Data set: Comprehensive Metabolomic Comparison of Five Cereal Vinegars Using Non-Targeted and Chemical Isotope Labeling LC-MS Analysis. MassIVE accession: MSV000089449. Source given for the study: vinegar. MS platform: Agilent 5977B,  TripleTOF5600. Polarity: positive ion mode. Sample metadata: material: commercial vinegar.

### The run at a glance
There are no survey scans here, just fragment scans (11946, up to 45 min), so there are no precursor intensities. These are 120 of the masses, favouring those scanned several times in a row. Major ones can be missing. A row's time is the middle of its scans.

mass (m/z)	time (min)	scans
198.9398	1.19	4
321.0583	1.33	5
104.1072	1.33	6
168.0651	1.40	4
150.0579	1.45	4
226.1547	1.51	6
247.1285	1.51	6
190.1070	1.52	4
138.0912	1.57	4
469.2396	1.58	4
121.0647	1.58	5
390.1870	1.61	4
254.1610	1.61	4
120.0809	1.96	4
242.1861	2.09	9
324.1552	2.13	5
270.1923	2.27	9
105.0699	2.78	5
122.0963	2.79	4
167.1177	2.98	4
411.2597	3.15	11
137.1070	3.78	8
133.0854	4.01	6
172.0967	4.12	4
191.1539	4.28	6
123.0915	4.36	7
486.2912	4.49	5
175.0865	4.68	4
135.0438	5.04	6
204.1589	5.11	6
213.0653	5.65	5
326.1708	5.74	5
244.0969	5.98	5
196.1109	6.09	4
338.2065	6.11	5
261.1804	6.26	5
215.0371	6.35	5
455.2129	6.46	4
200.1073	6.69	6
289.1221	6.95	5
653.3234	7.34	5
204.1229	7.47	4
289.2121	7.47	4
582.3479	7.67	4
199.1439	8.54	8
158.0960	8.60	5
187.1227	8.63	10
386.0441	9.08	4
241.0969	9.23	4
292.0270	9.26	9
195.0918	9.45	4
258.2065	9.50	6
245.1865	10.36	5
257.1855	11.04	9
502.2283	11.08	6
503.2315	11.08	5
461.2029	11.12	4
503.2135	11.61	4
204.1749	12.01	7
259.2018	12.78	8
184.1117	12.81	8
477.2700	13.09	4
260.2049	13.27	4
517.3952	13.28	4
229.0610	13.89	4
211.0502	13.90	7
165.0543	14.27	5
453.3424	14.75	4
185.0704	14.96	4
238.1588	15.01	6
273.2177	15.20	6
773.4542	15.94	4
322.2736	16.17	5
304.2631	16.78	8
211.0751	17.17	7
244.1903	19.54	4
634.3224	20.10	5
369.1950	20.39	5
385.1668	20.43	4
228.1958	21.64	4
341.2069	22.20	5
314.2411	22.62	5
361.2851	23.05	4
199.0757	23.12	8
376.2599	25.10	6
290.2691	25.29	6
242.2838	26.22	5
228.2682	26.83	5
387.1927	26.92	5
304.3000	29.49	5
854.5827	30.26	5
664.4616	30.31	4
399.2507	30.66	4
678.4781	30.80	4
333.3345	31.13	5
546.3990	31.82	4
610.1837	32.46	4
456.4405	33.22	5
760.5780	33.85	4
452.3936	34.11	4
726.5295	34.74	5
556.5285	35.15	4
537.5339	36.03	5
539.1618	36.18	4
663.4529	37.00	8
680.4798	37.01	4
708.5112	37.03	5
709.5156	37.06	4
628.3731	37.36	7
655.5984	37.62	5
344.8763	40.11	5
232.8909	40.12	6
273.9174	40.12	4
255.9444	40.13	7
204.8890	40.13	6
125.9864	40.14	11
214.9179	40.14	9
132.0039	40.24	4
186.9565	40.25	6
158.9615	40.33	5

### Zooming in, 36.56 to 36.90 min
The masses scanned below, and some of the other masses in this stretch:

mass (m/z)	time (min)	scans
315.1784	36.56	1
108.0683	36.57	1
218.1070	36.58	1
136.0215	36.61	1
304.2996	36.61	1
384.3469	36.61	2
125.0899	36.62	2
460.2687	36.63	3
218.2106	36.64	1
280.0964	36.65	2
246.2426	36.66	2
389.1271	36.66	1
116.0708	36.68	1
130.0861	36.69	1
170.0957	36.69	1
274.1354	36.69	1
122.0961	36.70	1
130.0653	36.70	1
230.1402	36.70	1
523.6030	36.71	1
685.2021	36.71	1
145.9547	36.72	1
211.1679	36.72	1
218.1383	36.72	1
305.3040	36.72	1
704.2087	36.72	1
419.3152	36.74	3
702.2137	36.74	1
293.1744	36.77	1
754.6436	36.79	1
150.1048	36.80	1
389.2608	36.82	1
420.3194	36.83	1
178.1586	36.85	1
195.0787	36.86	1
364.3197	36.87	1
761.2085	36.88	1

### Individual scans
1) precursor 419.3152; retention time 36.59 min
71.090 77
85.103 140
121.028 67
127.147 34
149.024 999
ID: [M+H]+ of C26H42O4; probably Diisononyl phthalate, CC(C)CCCCCCOC(=O)c1ccccc1C(=O)OCCCCCCC(C)C or a near isomer. (p = 0.73). Likely class: Benzene and substituted derivatives.
Annotated peaks:
121.028 = C7H5O2+
149.024 = C8H5O3+

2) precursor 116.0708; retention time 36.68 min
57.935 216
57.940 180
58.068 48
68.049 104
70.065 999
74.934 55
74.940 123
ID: [M+H]+ of C5H9NO2; probably Proline, O=C(O)C1CCCN1 or a near isomer. (p = 0.78). Likely class: Carboxylic acids and derivatives.
Possible structures for C5H9NO2 [M+H]+ (probability):
0.43 Proline, O=C(O)C1CCCN1
0.57 none of these
Annotated peaks:
68.049 = C4H6N+ loss of CH4O2
70.065 = C4H8N+ loss of CH2O2

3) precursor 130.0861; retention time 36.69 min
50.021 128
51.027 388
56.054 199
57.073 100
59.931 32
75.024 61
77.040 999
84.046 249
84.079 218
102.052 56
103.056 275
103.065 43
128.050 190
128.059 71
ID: Ion formula C6H12NO2+; adduct and structure open.

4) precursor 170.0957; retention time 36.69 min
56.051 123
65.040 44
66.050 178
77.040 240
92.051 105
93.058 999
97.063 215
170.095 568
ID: Formula candidates: C12H12N+, score 0.91. If right, neutral C12H11N, [M+H]+. If C12H12N+: assigned ions: 92.051 C6H6N+, 77.040 C6H5+.

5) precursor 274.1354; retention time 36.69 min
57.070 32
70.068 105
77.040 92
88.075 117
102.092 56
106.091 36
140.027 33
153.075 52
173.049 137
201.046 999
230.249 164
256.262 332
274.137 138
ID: Best ion formula, uncertain: C16H21NOP+. (p = 0.56).
Annotated peaks:
201.046 = C12H10OP+ loss of C4H11N
274.137 = C16H21NOP+ (precursor)

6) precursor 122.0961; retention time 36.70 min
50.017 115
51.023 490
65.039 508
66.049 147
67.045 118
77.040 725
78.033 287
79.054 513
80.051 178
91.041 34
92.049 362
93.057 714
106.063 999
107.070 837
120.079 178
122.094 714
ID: Fragments with one fitting formula: 79.054 C6H7+, 65.039 C5H5+, 51.023 C4H3+.

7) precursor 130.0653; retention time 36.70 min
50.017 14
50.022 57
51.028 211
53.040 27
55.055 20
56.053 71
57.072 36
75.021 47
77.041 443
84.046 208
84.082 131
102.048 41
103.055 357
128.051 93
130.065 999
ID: Best ion formula, uncertain: C9H8N+. This spectrum alone may not be enough to confirm it.

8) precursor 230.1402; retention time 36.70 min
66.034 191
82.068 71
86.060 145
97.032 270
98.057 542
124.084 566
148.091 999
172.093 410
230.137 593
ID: Fragments with one fitting formula: 86.060 C4H8NO+, 66.034 C4H4N+.

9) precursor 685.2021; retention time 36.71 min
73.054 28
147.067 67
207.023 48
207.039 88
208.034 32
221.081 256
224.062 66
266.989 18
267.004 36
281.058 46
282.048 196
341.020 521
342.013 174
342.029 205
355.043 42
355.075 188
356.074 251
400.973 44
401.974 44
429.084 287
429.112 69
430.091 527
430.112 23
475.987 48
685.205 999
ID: Likely siloxane background ion. A better scan would help confirm this. (p = 0.93)

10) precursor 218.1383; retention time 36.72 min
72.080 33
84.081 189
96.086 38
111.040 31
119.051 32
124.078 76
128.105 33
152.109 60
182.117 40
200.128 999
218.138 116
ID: Ion formula C10H20NO4+; adduct and structure open. (p = 1.00).
Annotated peaks:
84.081 = C5H10N+ loss of C5H10O4
152.109 = C9H14NO+
200.128 = C10H18NO3+ loss of H2O
218.138 = C10H20NO4+ (precursor)

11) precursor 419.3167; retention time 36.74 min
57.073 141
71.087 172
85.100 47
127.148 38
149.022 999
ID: Ion formula C26H43O4+; adduct and structure open. A better scan would help confirm this.

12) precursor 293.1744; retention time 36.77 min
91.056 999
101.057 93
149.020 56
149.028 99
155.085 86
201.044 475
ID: Best ion formula, uncertain: C17H25O4+. This spectrum alone may not be enough to confirm it.

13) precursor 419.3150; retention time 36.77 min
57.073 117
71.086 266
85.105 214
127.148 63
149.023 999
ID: Ion C26H43O4+, likely [M+H]+ of C26H42O4; structure open. (p = 0.98). Likely class: Benzene and substituted derivatives.
Annotated peaks:
71.086 = C5H11+
127.148 = C9H19+
149.023 = C8H5O3+

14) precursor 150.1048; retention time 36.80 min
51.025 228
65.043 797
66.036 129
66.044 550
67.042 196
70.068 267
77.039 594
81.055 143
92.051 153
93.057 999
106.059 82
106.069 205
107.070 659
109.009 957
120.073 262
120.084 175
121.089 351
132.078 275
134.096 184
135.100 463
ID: Fragments with one fitting formula: 92.051 C6H6N+, 77.039 C6H5+.

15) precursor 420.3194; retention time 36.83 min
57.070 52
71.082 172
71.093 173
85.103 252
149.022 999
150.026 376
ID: Best ion formula, uncertain: C26H43O4+. What was isolated is the M+1 isotope of that ion.

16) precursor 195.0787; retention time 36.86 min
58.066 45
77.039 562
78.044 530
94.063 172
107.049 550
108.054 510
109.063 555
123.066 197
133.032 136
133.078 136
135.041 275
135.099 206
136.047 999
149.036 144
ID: Mass differences fit C2H6O to 149.036. Fragments with one fitting formula: 77.039 C6H5+.

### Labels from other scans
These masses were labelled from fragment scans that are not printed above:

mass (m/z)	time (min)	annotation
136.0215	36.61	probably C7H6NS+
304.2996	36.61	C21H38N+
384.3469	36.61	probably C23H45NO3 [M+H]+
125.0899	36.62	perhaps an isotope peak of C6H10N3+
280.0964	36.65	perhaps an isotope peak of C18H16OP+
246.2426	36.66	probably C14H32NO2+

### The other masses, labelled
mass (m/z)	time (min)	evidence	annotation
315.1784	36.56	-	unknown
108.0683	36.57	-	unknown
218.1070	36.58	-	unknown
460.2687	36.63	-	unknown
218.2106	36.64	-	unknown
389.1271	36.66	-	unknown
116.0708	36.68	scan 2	likely Proline or an isomer, C5H9NO2 [M+H]+
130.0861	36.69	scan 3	probably C6H12NO2+
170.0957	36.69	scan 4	unknown
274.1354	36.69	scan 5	tentatively C16H21NOP+
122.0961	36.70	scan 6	unknown
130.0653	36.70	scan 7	tentatively C9H8N+
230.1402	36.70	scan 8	unknown
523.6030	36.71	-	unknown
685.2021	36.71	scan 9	probably a siloxane background ion
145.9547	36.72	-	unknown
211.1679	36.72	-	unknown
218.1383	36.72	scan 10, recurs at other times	C10H20NO4+ (perhaps background, or a peak's tail)
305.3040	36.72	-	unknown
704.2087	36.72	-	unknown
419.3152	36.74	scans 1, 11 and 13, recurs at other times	likely Diisononyl phthalate or an isomer, C26H42O4 [M+H]+, usually a lab contaminant (perhaps background, or a peak's tail)
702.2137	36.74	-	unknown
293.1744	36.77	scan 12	tentatively C17H25O4+
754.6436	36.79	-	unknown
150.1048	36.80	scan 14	unknown
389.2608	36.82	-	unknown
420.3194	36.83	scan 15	perhaps an isotope peak of C26H43O4+
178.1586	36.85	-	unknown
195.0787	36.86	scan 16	unknown
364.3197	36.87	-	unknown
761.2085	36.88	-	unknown